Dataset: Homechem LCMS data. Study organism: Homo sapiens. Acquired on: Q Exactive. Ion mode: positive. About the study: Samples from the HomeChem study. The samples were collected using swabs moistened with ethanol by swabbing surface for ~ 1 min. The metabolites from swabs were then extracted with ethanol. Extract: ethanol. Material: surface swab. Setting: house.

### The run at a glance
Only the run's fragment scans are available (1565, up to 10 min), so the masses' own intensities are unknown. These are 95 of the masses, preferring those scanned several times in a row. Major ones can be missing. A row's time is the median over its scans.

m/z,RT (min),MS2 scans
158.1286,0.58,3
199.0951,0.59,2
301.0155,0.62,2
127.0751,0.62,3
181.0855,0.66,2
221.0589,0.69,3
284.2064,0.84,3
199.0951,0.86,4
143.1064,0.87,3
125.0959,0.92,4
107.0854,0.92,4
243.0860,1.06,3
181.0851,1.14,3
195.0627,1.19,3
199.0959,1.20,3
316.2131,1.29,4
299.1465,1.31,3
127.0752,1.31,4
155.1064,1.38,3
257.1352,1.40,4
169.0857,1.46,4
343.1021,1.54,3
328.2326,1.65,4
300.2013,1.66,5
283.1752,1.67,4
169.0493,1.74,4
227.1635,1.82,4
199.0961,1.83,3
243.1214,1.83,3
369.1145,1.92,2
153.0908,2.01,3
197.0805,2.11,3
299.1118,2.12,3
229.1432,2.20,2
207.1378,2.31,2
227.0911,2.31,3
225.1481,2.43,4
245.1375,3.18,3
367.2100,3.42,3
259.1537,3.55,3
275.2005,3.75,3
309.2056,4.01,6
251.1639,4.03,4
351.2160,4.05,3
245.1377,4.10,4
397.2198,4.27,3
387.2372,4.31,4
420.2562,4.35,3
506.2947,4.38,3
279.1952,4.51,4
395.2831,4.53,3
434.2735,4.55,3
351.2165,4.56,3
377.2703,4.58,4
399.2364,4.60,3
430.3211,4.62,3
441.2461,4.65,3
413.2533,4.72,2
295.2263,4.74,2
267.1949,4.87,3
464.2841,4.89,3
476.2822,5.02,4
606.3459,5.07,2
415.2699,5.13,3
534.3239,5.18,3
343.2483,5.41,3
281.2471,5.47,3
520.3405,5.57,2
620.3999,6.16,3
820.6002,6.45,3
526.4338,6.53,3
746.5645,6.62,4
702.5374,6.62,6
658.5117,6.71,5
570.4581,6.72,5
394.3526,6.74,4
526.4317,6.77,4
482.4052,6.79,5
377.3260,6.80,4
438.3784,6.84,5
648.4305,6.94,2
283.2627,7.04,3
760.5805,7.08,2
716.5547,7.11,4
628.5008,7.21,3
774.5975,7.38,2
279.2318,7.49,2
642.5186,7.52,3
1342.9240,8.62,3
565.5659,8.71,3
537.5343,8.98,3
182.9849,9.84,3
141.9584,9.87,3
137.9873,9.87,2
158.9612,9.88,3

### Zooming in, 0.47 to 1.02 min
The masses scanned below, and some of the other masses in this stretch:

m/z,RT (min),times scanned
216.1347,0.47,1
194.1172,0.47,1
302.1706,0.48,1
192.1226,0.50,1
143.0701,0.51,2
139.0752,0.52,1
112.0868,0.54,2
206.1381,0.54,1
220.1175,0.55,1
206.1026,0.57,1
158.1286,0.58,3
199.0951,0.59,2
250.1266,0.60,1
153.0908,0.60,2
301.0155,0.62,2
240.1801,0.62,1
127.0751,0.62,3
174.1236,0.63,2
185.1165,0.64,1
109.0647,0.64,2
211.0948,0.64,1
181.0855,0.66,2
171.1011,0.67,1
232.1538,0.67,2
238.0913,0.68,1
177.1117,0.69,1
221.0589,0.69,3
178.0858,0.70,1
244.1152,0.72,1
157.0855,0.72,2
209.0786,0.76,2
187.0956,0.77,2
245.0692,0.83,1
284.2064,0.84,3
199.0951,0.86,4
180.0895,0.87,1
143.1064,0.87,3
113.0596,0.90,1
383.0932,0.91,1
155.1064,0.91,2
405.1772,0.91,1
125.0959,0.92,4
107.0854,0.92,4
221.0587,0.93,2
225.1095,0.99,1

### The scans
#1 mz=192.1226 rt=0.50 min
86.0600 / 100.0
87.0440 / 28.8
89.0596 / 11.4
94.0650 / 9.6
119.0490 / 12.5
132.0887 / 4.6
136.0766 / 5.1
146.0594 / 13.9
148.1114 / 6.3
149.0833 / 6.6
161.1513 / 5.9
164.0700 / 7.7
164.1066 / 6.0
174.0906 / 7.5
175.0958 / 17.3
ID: [M+H]+ of C8H17NO4; best candidate, uncertain: 2-(2-hydroxyethoxy)ethyl 4-aminobutanoate, NCCCC(=O)OCCOCCO.
Possible structures for C8H17NO4 [M+H]+ (probability):
  2-(2-hydroxyethoxy)ethyl 4-aminobutanoate, NCCCC(=O)OCCOCCO (0.51)
  none of these (0.49)
Annotated peaks:
  m/z 175.0958 C8H15O4+ (loss of NH3)
  m/z 94.0650 C6H8N+
  m/z 89.0596 C4H9O2+ (loss of C4H9NO2)
  m/z 87.0440 C4H7O2+ (loss of C4H11NO2)
  m/z 86.0600 C4H8NO+ (loss of C4H10O3)

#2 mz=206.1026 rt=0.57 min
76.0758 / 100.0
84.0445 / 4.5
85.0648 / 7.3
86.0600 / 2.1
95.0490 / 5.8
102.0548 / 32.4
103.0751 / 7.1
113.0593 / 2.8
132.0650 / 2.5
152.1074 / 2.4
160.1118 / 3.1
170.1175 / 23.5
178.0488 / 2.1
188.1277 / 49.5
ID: Ion C8H16NO5+, likely [M+H]+ of C8H15NO5; structure open.
Annotated peaks:
  m/z 103.0751 C5H11O2+ (loss of C3H5NO3)
  m/z 102.0548 C4H8NO2+ (loss of C4H8O3)
  m/z 95.0490 C6H7O+
  m/z 85.0648 C5H9O+ (loss of C3H7NO4)
  m/z 84.0445 C4H6NO+ (loss of C4H10O4)
  m/z 76.0758 C3H10NO+ (loss of C5H6O4)

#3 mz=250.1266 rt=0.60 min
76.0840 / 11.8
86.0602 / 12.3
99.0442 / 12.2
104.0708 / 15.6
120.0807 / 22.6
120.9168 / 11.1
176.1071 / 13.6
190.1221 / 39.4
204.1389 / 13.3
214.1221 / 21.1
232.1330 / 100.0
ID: Low-mass fragments fit 120.0807 C8H10N+, 86.0602 C4H8NO+.

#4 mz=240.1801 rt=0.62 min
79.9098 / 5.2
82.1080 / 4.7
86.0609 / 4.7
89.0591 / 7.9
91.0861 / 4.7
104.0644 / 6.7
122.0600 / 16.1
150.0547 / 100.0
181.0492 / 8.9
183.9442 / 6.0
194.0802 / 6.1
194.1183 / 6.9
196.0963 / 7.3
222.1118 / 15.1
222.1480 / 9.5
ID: The ion is C10H26NO5+. A better scan would help confirm this.

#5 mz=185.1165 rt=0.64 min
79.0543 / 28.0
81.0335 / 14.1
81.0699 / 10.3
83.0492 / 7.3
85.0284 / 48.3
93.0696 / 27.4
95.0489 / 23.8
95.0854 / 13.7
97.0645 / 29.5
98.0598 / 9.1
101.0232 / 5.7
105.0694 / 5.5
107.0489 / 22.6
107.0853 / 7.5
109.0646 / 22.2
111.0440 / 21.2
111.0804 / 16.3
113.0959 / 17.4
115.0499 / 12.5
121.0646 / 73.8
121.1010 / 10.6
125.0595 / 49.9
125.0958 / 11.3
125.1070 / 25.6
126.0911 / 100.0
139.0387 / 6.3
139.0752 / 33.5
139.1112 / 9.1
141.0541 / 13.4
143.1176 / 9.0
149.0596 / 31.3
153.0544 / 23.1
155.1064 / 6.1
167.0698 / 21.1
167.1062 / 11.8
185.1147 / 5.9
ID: Ion C10H17O3+, likely [M+H]+ of C10H16O3; structure open.
Annotated peaks:
  m/z 167.1062 C10H15O2+ (loss of H2O)
  m/z 155.1064 C9H15O2+ (loss of CH2O)
  m/z 141.0541 C7H9O3+ (loss of C3H8)
  m/z 139.1112 C9H15O+ (loss of CH2O2)
  m/z 139.0752 C8H11O2+ (loss of C2H6O)
  m/z 125.0595 C7H9O2+ (loss of C3H8O)
  m/z 121.1010 C9H13+ (loss of CH2O2 + H2O)
  m/z 121.0646 C8H9O+
  m/z 113.0959 C7H13O+ (loss of C3H4O2)
  m/z 111.0804 C7H11O+ (loss of C3H6O2)
  m/z 111.0440 C6H7O2+ (loss of C4H10O)
  m/z 109.0646 C7H9O+ (loss of C3H8O2)
  m/z 107.0853 C8H11+ (loss of C2H6O3)
  m/z 107.0489 C7H7O+
  m/z 105.0694 C8H9+
  m/z 101.0232 C4H5O3+ (loss of C6H12)
  m/z 97.0645 C6H9O+ (loss of C4H8O2)
  m/z 95.0854 C7H11+ (loss of C3H6O3)
  m/z 95.0489 C6H7O+ (loss of C4H10O2)
  m/z 93.0696 C7H9+ (loss of C3H8O3)
  m/z 85.0284 C4H5O2+ (loss of C6H12O)
  m/z 83.0492 C5H7O+ (loss of C5H10O2)
  m/z 81.0699 C6H9+ (loss of C4H8O3)
  m/z 81.0335 C5H5O+ (loss of C5H12O2)
  m/z 79.0543 C6H7+ (loss of C4H10O3)

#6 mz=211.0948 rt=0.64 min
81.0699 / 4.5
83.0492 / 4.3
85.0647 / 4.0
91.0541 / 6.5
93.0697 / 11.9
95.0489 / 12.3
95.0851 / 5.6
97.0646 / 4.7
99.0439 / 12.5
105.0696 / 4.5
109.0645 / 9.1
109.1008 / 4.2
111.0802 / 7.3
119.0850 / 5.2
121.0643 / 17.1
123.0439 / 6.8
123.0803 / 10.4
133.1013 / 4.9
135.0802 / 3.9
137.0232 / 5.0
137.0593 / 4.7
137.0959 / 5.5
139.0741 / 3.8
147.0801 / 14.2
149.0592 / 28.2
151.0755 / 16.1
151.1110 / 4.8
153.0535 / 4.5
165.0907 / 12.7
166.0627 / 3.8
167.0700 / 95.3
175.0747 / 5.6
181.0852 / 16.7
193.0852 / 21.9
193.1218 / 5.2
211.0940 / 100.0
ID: Ion formula probably C9H16NaO4+. This spectrum alone may not be enough to confirm it.

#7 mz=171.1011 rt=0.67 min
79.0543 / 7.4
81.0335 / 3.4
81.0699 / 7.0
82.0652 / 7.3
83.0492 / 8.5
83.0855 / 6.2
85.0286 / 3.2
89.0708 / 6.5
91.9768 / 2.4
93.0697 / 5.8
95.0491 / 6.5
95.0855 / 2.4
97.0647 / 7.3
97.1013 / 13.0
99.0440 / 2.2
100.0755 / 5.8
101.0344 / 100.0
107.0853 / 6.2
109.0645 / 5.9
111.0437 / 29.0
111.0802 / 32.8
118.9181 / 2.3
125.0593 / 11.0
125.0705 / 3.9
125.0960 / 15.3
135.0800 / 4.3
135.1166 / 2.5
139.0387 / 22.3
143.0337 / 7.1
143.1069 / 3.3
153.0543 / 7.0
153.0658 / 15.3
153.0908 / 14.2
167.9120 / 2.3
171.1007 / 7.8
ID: Ion C9H15O3+, likely [M+H]+ of C9H14O3; structure open.

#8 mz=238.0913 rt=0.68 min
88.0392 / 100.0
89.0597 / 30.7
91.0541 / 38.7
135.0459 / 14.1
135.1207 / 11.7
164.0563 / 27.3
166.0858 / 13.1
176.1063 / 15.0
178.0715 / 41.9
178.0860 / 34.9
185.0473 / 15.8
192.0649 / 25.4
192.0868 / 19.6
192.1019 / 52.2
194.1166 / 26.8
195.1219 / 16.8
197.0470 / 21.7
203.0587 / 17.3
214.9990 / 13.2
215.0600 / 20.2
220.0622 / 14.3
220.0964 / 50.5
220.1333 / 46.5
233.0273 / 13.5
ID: Losses from the precursor: CH2O2 to 192.0868, C2H4O2 to 178.0715. Low-mass fragments fit 164.0563 C6H6N5O+, 91.0541 C7H7+, 89.0597 C4H9O2+, 88.0392 C3H6NO2+.

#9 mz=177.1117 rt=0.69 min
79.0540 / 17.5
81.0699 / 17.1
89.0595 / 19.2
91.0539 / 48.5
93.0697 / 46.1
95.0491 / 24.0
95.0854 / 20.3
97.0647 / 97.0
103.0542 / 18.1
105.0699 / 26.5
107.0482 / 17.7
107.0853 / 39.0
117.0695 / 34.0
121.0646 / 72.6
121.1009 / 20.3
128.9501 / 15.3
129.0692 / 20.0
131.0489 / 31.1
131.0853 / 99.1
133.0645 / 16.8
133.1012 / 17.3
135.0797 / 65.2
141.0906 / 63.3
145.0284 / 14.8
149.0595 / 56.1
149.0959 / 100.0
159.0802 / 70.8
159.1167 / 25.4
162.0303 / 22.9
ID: Ion C8H17O4+, likely [M+H]+ of C8H16O4; structure open.

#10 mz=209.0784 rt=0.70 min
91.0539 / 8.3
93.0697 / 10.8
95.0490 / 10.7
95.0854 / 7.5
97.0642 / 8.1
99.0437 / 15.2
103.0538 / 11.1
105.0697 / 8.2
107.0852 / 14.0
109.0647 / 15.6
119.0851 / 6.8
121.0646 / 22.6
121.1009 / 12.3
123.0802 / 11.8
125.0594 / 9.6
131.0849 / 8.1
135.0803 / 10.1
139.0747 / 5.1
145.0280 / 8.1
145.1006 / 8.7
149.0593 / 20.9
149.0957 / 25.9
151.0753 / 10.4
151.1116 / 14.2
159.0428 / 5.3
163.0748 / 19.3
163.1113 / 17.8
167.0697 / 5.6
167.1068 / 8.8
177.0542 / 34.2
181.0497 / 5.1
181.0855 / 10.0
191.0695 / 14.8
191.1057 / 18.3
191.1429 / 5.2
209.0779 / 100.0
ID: Ion C9H14NaO4+, likely [M+Na]+ of C9H14O4; structure open. Another ion of the same compound would help confirm this.
Annotated peaks:
  m/z 209.0779 C9H14NaO4+ (precursor)
  m/z 167.0697 C9H11O3+
  m/z 151.0753 C9H11O2+
  m/z 149.0593 C9H9O2+
  m/z 139.0747 C8H11O2+ (loss of CH3NaO2)
  m/z 125.0594 C7H9O2+ (loss of C2H5NaO2)
  m/z 123.0802 C8H11O+ (loss of CH3NaO3)
  m/z 121.0646 C8H9O+
  m/z 109.0647 C7H9O+ (loss of C2H5NaO3)
  m/z 107.0852 C8H11+ (loss of CH3NaO4)
  m/z 105.0697 C8H9+
  m/z 103.0538 C8H7+
  m/z 99.0437 C5H7O2+ (loss of C4H7NaO2)
  m/z 97.0642 C6H9O+ (loss of C3H5NaO3)
  m/z 95.0854 C7H11+ (loss of C2H3NaO4)
  m/z 95.0490 C6H7O+ (loss of C3H7NaO3)
  m/z 93.0697 C7H9+ (loss of C2H5NaO4)
  m/z 91.0539 C7H7+

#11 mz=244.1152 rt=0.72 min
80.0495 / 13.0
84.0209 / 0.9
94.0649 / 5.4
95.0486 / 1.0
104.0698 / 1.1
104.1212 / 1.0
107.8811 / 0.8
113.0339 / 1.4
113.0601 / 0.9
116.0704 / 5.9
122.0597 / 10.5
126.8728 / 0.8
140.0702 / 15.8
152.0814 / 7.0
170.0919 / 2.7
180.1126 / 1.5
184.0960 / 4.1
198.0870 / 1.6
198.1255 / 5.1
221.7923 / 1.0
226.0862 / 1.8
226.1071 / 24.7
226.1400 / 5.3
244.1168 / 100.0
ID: Ion formula probably C11H18NO5+.
Annotated peaks:
  m/z 244.1168 C11H18NO5+ (precursor)
  m/z 226.1071 C11H16NO4+ (loss of H2O)
  m/z 184.0960 C9H14NO3+ (loss of C2H4O2)
  m/z 140.0702 C7H10NO2+ (loss of C4H8O3)
  m/z 122.0597 C7H8NO+ (loss of C4H10O4)
  m/z 116.0704 C5H10NO2+ (loss of C6H8O3)
  m/z 104.0698 C4H10NO2+ (loss of C7H8O3)
  m/z 95.0486 C6H7O+ (loss of C5H11NO4)
  m/z 94.0649 C6H8N+ (loss of C5H10O5)
  m/z 80.0495 C5H6N+ (loss of C6H12O5)

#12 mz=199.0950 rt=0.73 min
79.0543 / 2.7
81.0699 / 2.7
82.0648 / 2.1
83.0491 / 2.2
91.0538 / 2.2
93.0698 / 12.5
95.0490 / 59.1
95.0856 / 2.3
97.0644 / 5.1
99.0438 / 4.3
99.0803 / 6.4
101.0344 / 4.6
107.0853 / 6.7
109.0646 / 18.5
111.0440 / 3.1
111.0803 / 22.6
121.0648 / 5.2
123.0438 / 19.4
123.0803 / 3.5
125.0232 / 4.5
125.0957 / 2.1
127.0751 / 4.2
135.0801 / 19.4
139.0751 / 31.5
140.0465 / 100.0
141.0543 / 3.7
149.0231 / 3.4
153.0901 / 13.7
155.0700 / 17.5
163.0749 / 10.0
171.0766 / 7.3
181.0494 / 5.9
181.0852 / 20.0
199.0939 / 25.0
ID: Losses from the precursor: H2O to 181.0852, 2 H2O to 163.0749, CH2O2 to 153.0901, C2H4O2 to 139.0751. Low-mass fragments fit 171.0766 C7H11N2O3+, 155.0700 C8H11O3+, 123.0438 C7H7O2+, 121.0648 C8H9O+, 111.0803 C7H11O+, 109.0646 C7H9O+, 107.0853 C8H11+, 99.0803 C6H11O+, 97.0644 C6H9O+, 95.0490 C6H7O+, 93.0698 C7H9+.

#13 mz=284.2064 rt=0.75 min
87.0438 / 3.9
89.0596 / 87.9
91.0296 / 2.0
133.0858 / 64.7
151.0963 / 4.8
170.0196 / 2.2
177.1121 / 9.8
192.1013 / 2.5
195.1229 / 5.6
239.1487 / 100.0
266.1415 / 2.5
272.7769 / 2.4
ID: [M+NH4]+ of C12H26O6; best candidate, uncertain: 3,6,9,12,15-Pentaoxaheptadecan-1-ol, CCOCCOCCOCCOCCOCCO. Likely class: Organooxygen compounds.
Possible structures for C12H26O6 [M+NH4]+ (probability):
  3,6,9,12,15-Pentaoxaheptadecan-1-ol, CCOCCOCCOCCOCCOCCO (0.55)
  none of these (0.45)
Annotated peaks:
  m/z 239.1487 C10H23O6+ (loss of C2H7N)
  m/z 195.1229 C8H19O5+ (loss of C4H11NO)
  m/z 151.0963 C6H15O4+ (loss of C6H15NO2)
  m/z 133.0858 C6H13O3+
  m/z 89.0596 C4H9O2+

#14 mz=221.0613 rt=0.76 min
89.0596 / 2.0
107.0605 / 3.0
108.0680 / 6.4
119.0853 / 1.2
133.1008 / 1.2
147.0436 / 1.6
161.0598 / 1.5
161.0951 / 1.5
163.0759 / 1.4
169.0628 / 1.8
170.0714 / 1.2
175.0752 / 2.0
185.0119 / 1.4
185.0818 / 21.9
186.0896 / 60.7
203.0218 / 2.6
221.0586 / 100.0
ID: Ion C10H10ClN4+, likely [M+H]+ of C10H9ClN4; structure open.
Annotated peaks:
  m/z 221.0586 C10H10ClN4+ (precursor)
  m/z 186.0896 C10H10N4+•
  m/z 185.0818 C10H9N4+ (loss of HCl)
  m/z 108.0680 C6H8N2+•
  m/z 107.0605 C6H7N2+ (loss of C4H3ClN2)

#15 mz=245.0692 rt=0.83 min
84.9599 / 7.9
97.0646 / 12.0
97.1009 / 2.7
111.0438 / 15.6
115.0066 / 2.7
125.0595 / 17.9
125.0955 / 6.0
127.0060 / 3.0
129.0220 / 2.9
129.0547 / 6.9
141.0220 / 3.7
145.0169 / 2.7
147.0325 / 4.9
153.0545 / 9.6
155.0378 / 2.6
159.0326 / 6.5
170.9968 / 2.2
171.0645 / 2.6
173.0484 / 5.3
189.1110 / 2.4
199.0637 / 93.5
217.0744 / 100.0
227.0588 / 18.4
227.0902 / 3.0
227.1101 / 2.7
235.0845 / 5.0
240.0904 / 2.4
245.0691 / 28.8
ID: Likely metal adduct ion.

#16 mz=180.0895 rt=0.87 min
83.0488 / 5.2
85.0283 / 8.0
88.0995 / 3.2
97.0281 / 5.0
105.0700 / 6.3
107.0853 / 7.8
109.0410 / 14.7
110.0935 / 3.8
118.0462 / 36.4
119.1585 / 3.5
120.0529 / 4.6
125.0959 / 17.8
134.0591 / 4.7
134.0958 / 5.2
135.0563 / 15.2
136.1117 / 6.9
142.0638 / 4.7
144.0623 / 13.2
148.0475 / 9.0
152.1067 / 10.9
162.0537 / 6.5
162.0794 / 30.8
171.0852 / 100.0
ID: Losses from the precursor: H2O to 162.0794. Low-mass fragments fit 134.0958 C9H12N+, 107.0853 C8H11+, 105.0700 C8H9+.

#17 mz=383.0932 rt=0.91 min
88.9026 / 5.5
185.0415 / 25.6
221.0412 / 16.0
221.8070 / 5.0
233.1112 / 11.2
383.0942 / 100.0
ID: Ion formula probably C15H20NaO10+. A better scan would help confirm this.
Possible structures for C15H20O10 [M+Na]+ (probability):
  COc1cc(C(=O)O)c(OC)cc1OC1OC(CO)C(O)C(O)C1O (in silico) (0.06)
  Glucosyringic acid, COc1cc(C(=O)O)cc(OC)c1OC1OC(CO)C(O)C(O)C1O (0.05)
  COc1cc(C(=O)OC2OC(CO)C(O)C(O)C2O)cc(O)c1OC (0.05)
  Benzoic acid + 1O, 2MeO, O-Hex, COc1cc(C(=O)OC2OC(CO)C(O)C(O)C2O)cc(OC)c1O (0.05)
  none of these (0.79)
Annotated peaks:
  m/z 383.0942 C15H20NaO10+ (precursor)
  m/z 221.0412 C9H10NaO5+ (loss of C6H10O5)
  m/z 185.0415 C6H10NaO5+ (loss of C9H10O5)

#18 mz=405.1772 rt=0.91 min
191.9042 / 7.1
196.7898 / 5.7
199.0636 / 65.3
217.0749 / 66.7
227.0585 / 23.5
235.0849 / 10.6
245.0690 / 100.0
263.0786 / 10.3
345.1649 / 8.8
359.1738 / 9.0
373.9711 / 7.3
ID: Ranked ion formulas (unconfirmed): C17H30N2O7P+, score 0.10.

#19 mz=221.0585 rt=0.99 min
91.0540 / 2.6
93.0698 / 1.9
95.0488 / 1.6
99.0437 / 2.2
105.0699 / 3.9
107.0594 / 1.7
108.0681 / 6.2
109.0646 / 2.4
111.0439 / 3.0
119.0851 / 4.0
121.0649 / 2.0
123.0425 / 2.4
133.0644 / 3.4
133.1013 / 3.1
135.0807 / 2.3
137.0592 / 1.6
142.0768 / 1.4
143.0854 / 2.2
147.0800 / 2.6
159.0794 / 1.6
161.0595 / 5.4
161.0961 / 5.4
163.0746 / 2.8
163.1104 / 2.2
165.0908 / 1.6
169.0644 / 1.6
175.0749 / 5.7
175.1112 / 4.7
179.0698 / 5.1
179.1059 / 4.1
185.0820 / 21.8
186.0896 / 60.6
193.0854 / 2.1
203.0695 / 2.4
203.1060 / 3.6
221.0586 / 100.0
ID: Ion C10H10ClN4+, likely [M+H]+ of C10H9ClN4; structure open. A better scan would help confirm this.
Annotated peaks:
  m/z 221.0586 C10H10ClN4+ (precursor)
  m/z 186.0896 C10H10N4+•
  m/z 185.0820 C10H9N4+ (loss of HCl)
  m/z 108.0681 C6H8N2+•
  m/z 105.0699 C8H9+ (loss of C2HClN4)
  m/z 91.0540 C7H7+ (loss of C3H3ClN4)

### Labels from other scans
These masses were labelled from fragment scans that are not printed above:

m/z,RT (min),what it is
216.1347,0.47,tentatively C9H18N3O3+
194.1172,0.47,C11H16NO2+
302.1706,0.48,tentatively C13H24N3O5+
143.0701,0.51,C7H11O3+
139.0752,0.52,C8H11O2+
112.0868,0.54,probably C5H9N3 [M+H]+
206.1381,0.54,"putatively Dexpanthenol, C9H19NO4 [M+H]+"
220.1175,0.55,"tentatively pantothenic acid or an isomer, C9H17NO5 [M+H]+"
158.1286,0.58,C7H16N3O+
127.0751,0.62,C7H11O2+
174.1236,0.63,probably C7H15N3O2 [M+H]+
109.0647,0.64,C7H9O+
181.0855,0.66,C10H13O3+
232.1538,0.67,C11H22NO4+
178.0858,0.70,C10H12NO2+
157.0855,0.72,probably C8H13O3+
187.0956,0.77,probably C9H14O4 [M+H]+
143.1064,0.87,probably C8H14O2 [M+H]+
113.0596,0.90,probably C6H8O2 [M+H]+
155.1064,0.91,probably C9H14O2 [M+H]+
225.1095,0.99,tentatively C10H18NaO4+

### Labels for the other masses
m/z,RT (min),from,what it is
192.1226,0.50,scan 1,"tentatively 2-(2-hydroxyethoxy)ethyl 4-aminobutanoate, C8H17NO4 [M+H]+"
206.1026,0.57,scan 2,probably C8H15NO5 [M+H]+
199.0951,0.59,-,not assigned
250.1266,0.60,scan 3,not assigned
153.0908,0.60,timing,probably [M+H-H2O]+ of the molecule that gives 171.1011 (C9H14O3)
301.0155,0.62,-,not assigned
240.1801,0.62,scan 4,probably C10H26NO5+
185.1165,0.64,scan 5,probably C10H16O3 [M+H]+
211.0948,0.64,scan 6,tentatively C9H16NaO4+
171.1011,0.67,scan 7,probably C9H14O3 [M+H]+
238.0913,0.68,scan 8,not assigned
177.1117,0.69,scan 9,probably C8H16O4 [M+H]+
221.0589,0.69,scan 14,probably C10H9ClN4 [M+H]+
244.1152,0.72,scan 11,tentatively C11H18NO5+
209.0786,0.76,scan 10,probably C9H14O4 [M+Na]+
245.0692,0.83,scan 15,probably a metal adduct ion
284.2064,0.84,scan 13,"tentatively 3,6,9,12,15-Pentaoxaheptadecan-1-ol, C12H26O6 [M+NH4]+, usually a lab contaminant"
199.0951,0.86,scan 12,not assigned
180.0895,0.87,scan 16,not assigned
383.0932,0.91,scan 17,tentatively C15H20NaO10+
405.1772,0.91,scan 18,not assigned
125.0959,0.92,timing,probably [M+H-H2O]+ of the molecule that gives 143.1064 (C8H14O2)
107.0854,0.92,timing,probably [M+H-2H2O]+ of the molecule that gives 143.1064 (C8H14O2)
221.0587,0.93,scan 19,probably C10H9ClN4 [M+H]+

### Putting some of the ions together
- At 0.67 min, 2 masses probably come from one molecule, C9H14O3: 171.1011 [M+H]+ and 153.0908 [M+H-H2O]+.
- At 0.87 min, 3 masses probably come from one molecule, C8H14O2: 143.1064 [M+H]+, 125.0959 [M+H-H2O]+ and 107.0854 [M+H-2H2O]+.